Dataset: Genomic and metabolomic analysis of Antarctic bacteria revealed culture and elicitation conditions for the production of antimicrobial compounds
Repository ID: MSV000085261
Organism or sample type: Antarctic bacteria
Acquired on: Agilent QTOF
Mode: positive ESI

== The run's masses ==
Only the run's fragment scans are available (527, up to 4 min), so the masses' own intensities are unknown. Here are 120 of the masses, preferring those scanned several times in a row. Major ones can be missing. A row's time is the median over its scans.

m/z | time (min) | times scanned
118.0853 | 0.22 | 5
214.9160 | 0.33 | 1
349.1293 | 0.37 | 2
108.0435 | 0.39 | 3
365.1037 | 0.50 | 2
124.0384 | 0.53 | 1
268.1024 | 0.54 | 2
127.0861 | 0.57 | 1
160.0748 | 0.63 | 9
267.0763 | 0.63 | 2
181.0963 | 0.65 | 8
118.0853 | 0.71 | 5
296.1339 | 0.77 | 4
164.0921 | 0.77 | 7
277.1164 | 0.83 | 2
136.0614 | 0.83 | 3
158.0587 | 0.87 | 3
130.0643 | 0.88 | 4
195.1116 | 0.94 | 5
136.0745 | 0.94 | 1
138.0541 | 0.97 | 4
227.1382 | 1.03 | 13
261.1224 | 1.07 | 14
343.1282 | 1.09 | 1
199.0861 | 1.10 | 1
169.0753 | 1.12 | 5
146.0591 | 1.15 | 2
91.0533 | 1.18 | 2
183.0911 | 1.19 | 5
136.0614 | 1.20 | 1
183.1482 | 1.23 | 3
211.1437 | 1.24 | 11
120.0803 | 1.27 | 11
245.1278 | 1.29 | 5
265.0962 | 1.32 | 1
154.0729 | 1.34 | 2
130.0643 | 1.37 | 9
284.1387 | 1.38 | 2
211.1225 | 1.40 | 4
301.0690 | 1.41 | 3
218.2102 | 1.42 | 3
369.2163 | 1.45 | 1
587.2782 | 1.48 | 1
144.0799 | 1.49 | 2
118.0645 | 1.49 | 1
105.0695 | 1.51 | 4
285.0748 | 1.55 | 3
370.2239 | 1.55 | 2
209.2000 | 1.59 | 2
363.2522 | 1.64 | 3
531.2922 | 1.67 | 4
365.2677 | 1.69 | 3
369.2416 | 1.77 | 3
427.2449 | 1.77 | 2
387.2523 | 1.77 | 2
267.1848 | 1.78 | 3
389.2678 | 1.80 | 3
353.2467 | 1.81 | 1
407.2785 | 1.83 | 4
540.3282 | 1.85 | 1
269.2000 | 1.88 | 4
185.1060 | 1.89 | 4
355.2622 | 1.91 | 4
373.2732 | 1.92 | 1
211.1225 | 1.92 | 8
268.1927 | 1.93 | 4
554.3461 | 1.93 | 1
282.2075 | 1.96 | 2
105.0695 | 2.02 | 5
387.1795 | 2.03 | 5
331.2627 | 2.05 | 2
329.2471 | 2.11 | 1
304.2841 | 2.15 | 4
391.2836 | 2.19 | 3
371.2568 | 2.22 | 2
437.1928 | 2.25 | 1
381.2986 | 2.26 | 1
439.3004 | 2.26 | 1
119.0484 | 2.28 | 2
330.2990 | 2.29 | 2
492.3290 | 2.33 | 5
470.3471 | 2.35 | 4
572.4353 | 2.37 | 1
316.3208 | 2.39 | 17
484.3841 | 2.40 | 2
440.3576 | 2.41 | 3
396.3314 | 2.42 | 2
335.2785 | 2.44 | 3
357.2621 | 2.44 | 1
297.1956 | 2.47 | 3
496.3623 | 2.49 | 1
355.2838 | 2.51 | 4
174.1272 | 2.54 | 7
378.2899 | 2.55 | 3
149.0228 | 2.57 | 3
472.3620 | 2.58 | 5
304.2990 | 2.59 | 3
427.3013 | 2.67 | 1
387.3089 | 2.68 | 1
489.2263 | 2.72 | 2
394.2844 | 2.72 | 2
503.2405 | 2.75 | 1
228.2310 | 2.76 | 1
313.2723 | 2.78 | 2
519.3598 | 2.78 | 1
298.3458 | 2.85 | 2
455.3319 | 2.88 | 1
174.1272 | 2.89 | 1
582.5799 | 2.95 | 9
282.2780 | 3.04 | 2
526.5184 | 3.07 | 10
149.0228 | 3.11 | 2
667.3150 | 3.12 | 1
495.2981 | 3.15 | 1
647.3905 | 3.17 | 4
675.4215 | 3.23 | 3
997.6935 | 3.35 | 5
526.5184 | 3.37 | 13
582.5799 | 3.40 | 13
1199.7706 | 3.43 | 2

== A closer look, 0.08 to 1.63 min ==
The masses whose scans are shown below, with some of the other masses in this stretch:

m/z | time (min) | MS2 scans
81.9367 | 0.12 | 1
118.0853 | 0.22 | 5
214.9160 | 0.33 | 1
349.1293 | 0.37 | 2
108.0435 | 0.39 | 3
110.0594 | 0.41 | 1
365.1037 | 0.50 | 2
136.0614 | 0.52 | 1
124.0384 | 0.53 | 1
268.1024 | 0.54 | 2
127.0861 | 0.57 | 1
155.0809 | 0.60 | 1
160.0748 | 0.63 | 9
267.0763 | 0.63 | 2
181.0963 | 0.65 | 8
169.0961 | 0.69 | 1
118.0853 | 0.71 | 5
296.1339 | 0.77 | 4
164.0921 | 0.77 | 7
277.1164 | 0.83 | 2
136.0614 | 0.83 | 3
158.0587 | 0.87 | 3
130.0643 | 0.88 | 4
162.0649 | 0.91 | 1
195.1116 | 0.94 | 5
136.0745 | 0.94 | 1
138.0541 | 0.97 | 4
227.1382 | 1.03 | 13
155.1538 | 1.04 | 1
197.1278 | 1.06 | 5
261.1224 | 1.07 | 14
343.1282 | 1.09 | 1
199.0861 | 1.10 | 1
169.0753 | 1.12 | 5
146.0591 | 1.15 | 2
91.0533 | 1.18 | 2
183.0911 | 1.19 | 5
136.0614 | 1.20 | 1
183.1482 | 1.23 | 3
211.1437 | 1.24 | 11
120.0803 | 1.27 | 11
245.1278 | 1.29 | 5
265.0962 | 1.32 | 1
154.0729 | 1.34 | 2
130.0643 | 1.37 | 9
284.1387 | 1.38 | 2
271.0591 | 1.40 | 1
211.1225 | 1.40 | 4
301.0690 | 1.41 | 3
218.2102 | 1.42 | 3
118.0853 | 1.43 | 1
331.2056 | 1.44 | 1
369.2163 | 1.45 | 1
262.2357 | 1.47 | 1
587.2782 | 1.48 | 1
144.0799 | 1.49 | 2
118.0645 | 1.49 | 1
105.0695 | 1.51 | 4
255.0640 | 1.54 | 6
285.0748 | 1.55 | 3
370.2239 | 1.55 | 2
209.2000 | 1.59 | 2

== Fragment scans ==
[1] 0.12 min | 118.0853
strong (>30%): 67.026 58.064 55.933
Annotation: Ion formula probably C5H12NO2+.
Assigned peaks:
  58.064: C3H8N+ (C2H4O2 lost)

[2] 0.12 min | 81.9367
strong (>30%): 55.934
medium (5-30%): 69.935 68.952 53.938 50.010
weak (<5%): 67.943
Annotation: Likely inorganic or metal-containing ion.

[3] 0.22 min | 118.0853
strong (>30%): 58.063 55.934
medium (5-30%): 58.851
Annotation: Ion formula C5H12NO2+; adduct and structure open. A better scan would help confirm this. Some main peaks are unassigned, so the spectrum may be mixed.

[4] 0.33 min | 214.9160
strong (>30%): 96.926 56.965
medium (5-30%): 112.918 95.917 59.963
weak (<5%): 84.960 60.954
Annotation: Likely inorganic or metal-containing ion.

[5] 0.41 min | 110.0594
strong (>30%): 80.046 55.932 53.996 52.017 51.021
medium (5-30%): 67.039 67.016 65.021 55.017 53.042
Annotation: Ion formula C6H8NO+; adduct and structure open. A better scan would help confirm this.

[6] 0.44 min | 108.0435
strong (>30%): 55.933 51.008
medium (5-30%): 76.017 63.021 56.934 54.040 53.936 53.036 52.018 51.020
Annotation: Ion formula probably C6H6NO+. A better scan would help confirm this. Some main peaks are unassigned, so the spectrum may be mixed.

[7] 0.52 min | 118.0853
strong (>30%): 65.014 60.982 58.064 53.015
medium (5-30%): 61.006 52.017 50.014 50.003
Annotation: Ion formula C5H12NO2+; adduct and structure open. A better scan would help confirm this. Some main peaks are unassigned, so the spectrum may be mixed.

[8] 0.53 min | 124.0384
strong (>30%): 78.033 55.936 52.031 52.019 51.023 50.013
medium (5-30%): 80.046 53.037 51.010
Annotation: [M+H]+ of C6H5NO2; best candidate, uncertain: nicotinic acid, O=C(O)c1cccnc1.
Structure candidates for C6H5NO2 [M+H]+, most likely first:
  nicotinic acid, O=C(O)c1cccnc1 0.63
  Isonicotinic acid, O=C(O)c1ccncc1 0.08
  other 0.29
Assigned peaks:
  51.023: C4H3+ (C2H3NO2 lost)
  52.019: C3H2N+ (C3H4O2 lost)
  78.033: C5H4N+ (CH2O2 lost)

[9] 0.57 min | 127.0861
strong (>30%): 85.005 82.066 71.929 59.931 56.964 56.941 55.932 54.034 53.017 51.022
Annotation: C6H11N2O+; most likely C6H10N2O as [M+H]+. No structure assigned. Some main peaks are unassigned, so the spectrum may be mixed.

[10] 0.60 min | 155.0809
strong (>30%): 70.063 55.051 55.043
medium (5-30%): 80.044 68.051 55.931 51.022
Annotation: C7H11N2O2+; most likely C7H10N2O2 as [M+H]+. No structure assigned. Some main peaks are unassigned, so the spectrum may be mixed.

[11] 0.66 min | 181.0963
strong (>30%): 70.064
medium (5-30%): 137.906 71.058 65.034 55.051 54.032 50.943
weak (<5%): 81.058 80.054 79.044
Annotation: Ion formula C9H13N2O2+; adduct and structure open. A better scan would help confirm this.
Assigned peaks:
  70.064: C4H8N+ (C5H5NO2 lost)

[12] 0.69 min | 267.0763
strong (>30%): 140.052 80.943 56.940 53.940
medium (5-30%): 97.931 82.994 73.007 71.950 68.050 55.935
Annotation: Ion formula probably C15H11N2O3+. A better scan would help confirm this. Some main peaks are unassigned, so the spectrum may be mixed.

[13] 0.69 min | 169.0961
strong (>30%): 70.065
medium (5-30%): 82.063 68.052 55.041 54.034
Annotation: C8H13N2O2+; most likely C8H12N2O2 as [M+H]+. No structure assigned.
Assigned peaks:
  54.034: C3H4N+ (C5H9NO2 lost)
  70.065: C4H8N+ (C4H5NO2 lost)
  82.063: C5H8N+ (C3H5NO2 lost)

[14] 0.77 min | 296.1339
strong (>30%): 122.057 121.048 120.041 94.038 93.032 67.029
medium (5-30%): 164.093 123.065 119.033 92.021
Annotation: Likely N6,N6-Dimethyladenosine, CN(C)c1ncnc2c1ncn2C1OC(CO)C(O)C1O (C12H17N5O4, [M+H]+).
Structure candidates for C12H17N5O4 [M+H]+, most likely first:
  N6,N6-Dimethyladenosine, CN(C)c1ncnc2c1ncn2C1OC(CO)C(O)C1O 0.75
  other 0.25
Assigned peaks:
  67.029: C3H3N2+
  119.033: C4H7O4+ (C8H11N5 lost)
  164.093: C7H10N5+ (piece *n1cnc2c(N(C)C)ncnc21)

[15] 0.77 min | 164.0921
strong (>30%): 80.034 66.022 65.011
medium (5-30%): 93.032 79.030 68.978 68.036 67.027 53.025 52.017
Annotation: Likely 6-dimethylaminopurine, CN(C)c1ncnc2nc[nH]c12 (C7H9N5, [M+H]+).
Structure candidates for C7H9N5 [M+H]+, most likely first:
  6-dimethylaminopurine, CN(C)c1ncnc2nc[nH]c12 0.85
  other 0.15
Assigned peaks:
  52.017: C3H2N+ (C4H8N4 lost)
  79.030: C4H3N2+ (C3H7N3 lost)

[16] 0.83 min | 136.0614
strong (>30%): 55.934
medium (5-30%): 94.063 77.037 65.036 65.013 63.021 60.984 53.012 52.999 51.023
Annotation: Ion formula C5H6N5+; adduct and structure open. A better scan would help confirm this. Some main peaks are unassigned, so the spectrum may be mixed.

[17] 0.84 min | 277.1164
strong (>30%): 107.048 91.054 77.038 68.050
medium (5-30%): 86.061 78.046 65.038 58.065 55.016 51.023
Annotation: [M+H]+ of C14H16N2O4; a weak lead is cyclo(3-Hydroxy-Pro-Tyr), O=C1NC(Cc2ccc(O)cc2)C(=O)N2CC(O)CC12 or something close to it. Class: Carboxylic acids and derivatives.
Assigned peaks:
  51.023: C4H3+
  55.016: C3H3O+
  58.065: C3H8N+
  65.038: C5H5+
  68.050: C4H6N+
  77.038: C6H5+
  86.061: C4H8NO+ (C10H9NO3 lost)
  91.054: C7H7+ (C7H10N2O4 lost)
  107.048: C7H7O+ (C7H10N2O3 lost)

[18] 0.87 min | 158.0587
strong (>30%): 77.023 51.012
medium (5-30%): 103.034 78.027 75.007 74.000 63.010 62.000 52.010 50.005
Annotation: Ion formula probably C8H9NNaO+. Another ion of the same compound would help confirm this. Some main peaks are unassigned, so the spectrum may be mixed.

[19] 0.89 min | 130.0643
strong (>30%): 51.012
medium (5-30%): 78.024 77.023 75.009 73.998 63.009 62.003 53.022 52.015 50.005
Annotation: Ion formula C9H8N+; adduct and structure open. A better scan would help confirm this. Some main peaks are unassigned, so the spectrum may be mixed.

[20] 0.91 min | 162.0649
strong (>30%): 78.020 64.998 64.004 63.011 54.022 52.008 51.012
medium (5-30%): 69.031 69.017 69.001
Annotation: Ion formula probably C8H8N3O+. A better scan would help confirm this. Some main peaks are unassigned, so the spectrum may be mixed.

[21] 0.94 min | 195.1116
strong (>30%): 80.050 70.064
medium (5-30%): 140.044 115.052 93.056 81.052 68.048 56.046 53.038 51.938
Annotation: Ion formula probably C10H15N2O2+.
Assigned peaks:
  53.038: C4H5+ (C6H10N2O2 lost)
  68.048: C4H6N+ (C6H9NO2 lost)
  70.064: C4H8N+ (C6H7NO2 lost)
  80.050: C5H6N+ (C5H9NO2 lost)

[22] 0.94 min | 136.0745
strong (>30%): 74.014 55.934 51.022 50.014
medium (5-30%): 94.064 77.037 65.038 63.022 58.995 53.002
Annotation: Ion formula probably C8H10NO+.
Assigned peaks:
  51.022: C4H3+ (C4H7NO lost)
  53.002: C3HO+ (C5H9N lost)
  63.022: C5H3+ (C3H7NO lost)
  65.038: C5H5+ (C3H5NO lost)
  77.037: C6H5+ (C2H5NO lost)
  94.064: C6H8N+ (C2H2O lost)

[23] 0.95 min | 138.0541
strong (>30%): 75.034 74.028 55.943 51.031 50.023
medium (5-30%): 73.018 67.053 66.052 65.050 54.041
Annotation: Ion formula C7H8NO2+; adduct and structure open. Some main peaks are unassigned, so the spectrum may be mixed.

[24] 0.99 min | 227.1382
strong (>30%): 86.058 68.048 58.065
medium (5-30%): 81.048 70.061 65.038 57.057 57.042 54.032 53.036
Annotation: Ion formula probably C11H19N2O3+. Class: Carboxylic acids and derivatives.
Assigned peaks:
  58.065: C3H8N+ (C8H11NO3 lost)
  65.038: C5H5+ (C6H14N2O3 lost)
  68.048: C4H6N+ (C7H13NO3 lost)

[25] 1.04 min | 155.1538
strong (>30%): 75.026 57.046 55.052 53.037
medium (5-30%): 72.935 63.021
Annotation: Ion formula C9H19N2+; adduct and structure open. A better scan would help confirm this. Some main peaks are unassigned, so the spectrum may be mixed.

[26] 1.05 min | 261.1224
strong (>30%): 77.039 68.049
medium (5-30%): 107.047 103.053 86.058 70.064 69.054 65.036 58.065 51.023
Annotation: C14H17N2O3+; most likely C14H16N2O3 as [M+H]+. No structure assigned. Class: Carboxylic acids and derivatives.
Structure candidates for C14H16N2O3 [M+H]+, most likely first:
  cyclo(Phe-4-Hyp), O=C1C(Cc2ccccc2)N=C(O)C2CC(O)CN12 0.33
  cyclo(-L-Phe-D-6-Hyp), O=C1C(Cc2ccccc2)N=C(O)C2(O)CCCN12 0.07
  CC12CCC(=O)N1C(Cc1ccccc1)C(=O)N2O 0.06
  O=C1NC(Cc2ccccc2)C(=O)N2CCC(O)C12 0.05
  other 0.49
Assigned peaks:
  51.023: C4H3+
  58.065: C3H8N+
  68.049: C4H6N+ (C10H11NO3 lost)
  70.064: C4H8N+ (C10H9NO3 lost)
  77.039: C6H5+ (C8H12N2O3 lost)
  86.058: C4H8NO+ (C10H9NO2 lost)
  103.053: C8H7+ (C6H10N2O3 lost)

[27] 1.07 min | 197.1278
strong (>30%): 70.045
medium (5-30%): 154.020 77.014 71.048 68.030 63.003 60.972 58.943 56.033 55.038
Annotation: Ion formula probably C10H17N2O2+. A better scan would help confirm this. Some main peaks are unassigned, so the spectrum may be mixed.

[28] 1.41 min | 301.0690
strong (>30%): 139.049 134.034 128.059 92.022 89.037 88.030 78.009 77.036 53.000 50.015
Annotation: Ion formula C16H13O6+; adduct and structure open. A better scan would help confirm this. Some main peaks are unassigned, so the spectrum may be mixed.

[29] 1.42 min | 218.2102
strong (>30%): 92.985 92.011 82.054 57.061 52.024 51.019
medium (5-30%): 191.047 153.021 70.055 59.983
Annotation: Ion formula probably C12H28NO2+. A better scan would help confirm this. Some main peaks are unassigned, so the spectrum may be mixed.

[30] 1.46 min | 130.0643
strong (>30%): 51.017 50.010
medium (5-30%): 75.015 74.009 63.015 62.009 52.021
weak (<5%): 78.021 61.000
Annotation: Ion formula probably C9H8N+. Some main peaks are unassigned, so the spectrum may be mixed.

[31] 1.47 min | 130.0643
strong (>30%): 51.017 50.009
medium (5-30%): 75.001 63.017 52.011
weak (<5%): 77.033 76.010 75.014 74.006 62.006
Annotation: Ion formula probably C9H8N+. Some main peaks are unassigned, so the spectrum may be mixed.

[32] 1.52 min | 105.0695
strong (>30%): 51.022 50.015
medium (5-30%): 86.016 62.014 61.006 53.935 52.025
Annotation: Ion formula C8H9+; adduct and structure open.
Assigned peaks:
  51.022: C4H3+ (C4H6 lost)

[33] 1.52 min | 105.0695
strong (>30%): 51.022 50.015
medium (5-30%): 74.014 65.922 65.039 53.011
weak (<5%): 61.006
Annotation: Ion formula C8H9+; adduct and structure open.
Assigned peaks:
  51.022: C4H3+ (C4H6 lost)
  65.039: C5H5+ (C3H4 lost)

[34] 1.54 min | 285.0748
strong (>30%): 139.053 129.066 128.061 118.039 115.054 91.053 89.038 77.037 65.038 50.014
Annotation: C16H13O5+; most likely C16H12O5 as [M+H]+. No structure assigned.
Structure candidates for C16H12O5 [M+H]+, most likely first:
  Glycitein, COc1cc2c(=O)c(-c3ccc(O)cc3)coc2cc1O 0.27
  other 0.73
Assigned peaks:
  65.038: C5H5+
  77.037: C6H5+
  89.038: C7H5+ (C9H8O5 lost)
  91.053: C7H7+ (C9H6O5 lost)
  115.054: C9H7+ (C7H6O5 lost)
  139.053: C11H7+ (C5H6O5 lost)

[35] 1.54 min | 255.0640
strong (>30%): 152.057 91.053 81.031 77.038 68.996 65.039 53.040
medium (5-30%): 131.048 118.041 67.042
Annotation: C15H11O4+; most likely C15H10O4 as [M+H]+. No structure assigned.
Structure candidates for C15H10O4 [M+H]+, most likely first:
  Daidzein, O=c1c(-c2ccc(O)cc2)coc2cc(O)ccc12 0.26
  other 0.74
Assigned peaks:
  53.040: C4H5+
  65.039: C5H5+ (C10H6O4 lost)
  68.996: C3HO2+ (C12H10O2 lost)
  77.038: C6H5+ (C9H6O4 lost)
  91.053: C7H7+ (C8H4O4 lost)
  131.048: C9H7O+ (C6H4O3 lost)

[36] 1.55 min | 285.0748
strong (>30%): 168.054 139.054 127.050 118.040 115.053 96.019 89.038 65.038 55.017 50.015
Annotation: C16H13O5+; most likely C16H12O5 as [M+H]+. No structure assigned.
Structure candidates for C16H12O5 [M+H]+, most likely first:
  Glycitein, COc1cc2c(=O)c(-c3ccc(O)cc3)coc2cc1O 0.27
  other 0.73
Assigned peaks:
  55.017: C3H3O+
  65.038: C5H5+
  89.038: C7H5+ (C9H8O5 lost)
  115.053: C9H7+ (C7H6O5 lost)
  139.054: C11H7+ (C5H6O5 lost)

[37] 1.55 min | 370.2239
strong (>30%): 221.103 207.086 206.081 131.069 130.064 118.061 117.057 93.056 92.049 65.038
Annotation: Ion formula probably C19H32NO6+. This spectrum alone may not be enough to confirm it.
Assigned peaks:
  65.038: C5H5+
  93.056: C3H9O3+
  131.069: C6H11O3+
  207.086: C8H15O6+ (C11H17N lost)
  221.103: C9H17O6+ (C10H15N lost)

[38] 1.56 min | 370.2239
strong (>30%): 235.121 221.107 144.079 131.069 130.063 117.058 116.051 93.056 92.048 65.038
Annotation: Ion formula probably C19H32NO6+. This spectrum alone may not be enough to confirm it.
Assigned peaks:
  65.038: C5H5+
  93.056: C3H9O3+

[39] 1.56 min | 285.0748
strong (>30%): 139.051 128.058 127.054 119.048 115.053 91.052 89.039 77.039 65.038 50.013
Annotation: C16H13O5+; most likely C16H12O5 as [M+H]+. No structure assigned.

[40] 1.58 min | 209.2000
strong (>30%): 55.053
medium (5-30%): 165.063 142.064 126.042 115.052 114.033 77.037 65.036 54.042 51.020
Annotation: Ion formula C13H25N2+; adduct and structure open.
Assigned peaks:
  55.053: C4H7+ (C9H18N2 lost)
  77.037: C6H5+

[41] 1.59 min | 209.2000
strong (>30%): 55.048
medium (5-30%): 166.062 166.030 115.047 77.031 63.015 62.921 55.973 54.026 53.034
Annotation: Ion formula probably C13H25N2+. A better scan would help confirm this. Some main peaks are unassigned, so the spectrum may be mixed.

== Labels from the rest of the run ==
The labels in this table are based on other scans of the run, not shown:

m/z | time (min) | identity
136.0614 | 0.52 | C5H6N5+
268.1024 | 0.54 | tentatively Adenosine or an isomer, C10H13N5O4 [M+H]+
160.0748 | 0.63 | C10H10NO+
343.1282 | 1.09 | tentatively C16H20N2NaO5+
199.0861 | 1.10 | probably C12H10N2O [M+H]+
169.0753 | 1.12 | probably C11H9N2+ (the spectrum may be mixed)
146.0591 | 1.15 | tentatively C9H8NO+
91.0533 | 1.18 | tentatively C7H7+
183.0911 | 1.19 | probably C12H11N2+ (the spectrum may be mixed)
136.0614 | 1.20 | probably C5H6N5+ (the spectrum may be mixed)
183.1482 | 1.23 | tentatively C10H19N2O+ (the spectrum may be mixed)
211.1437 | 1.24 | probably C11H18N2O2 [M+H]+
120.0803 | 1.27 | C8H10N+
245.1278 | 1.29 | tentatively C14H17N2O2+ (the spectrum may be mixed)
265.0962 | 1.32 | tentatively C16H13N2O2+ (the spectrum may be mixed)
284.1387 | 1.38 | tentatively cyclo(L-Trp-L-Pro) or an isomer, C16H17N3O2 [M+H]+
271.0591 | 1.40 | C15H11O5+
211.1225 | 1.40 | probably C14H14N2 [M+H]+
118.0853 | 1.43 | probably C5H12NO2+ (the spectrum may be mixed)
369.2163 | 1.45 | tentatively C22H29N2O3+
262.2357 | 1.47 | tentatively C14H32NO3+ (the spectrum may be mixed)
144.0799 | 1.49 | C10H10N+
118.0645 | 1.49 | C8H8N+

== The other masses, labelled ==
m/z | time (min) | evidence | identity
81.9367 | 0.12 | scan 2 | probably an inorganic or metal-containing ion
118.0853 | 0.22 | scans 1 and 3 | tentatively C5H12NO2+
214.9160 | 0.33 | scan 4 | probably an inorganic or metal-containing ion
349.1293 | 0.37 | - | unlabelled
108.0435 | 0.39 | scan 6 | tentatively C6H6NO+ (the spectrum may be mixed)
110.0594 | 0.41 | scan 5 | probably C6H8NO+
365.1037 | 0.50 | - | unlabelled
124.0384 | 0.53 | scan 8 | tentatively nicotinic acid, C6H5NO2 [M+H]+
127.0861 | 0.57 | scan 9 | probably C6H10N2O [M+H]+ (the spectrum may be mixed)
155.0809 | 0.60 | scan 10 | probably C7H10N2O2 [M+H]+ (the spectrum may be mixed)
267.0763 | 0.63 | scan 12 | tentatively C15H11N2O3+ (the spectrum may be mixed)
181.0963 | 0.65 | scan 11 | probably C9H13N2O2+
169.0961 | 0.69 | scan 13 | probably C8H12N2O2 [M+H]+
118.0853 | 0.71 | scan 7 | probably C5H12NO2+ (the spectrum may be mixed)
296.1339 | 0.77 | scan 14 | likely N6,N6-Dimethyladenosine, C12H17N5O4 [M+H]+
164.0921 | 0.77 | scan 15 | likely 6-dimethylaminopurine, C7H9N5 [M+H]+
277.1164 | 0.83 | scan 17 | tentatively cyclo(3-Hydroxy-Pro-Tyr) or an isomer, C14H16N2O4 [M+H]+
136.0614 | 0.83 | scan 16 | probably C5H6N5+ (the spectrum may be mixed)
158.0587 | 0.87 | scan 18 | tentatively C8H9NNaO+ (the spectrum may be mixed)
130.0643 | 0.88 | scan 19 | probably C9H8N+ (the spectrum may be mixed)
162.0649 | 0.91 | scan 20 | tentatively C8H8N3O+ (the spectrum may be mixed)
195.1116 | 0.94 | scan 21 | tentatively C10H15N2O2+
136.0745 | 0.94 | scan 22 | tentatively C8H10NO+
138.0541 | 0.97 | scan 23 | probably C7H8NO2+ (the spectrum may be mixed)
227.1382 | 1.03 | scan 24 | tentatively C11H19N2O3+
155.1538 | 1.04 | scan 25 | probably C9H19N2+ (the spectrum may be mixed)
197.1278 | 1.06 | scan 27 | tentatively C10H17N2O2+ (the spectrum may be mixed)
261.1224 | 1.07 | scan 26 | probably C14H16N2O3 [M+H]+
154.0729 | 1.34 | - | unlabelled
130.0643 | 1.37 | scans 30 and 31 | tentatively C9H8N+ (the spectrum may be mixed)
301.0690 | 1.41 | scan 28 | probably C16H13O6+ (the spectrum may be mixed)
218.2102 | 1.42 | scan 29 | tentatively C12H28NO2+ (the spectrum may be mixed)
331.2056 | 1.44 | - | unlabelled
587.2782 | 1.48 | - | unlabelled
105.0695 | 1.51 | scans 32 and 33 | C8H9+
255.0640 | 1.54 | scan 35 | probably C15H10O4 [M+H]+
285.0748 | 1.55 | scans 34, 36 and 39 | probably C16H12O5 [M+H]+
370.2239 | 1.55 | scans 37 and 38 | tentatively C19H32NO6+
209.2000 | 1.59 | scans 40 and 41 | C13H25N2+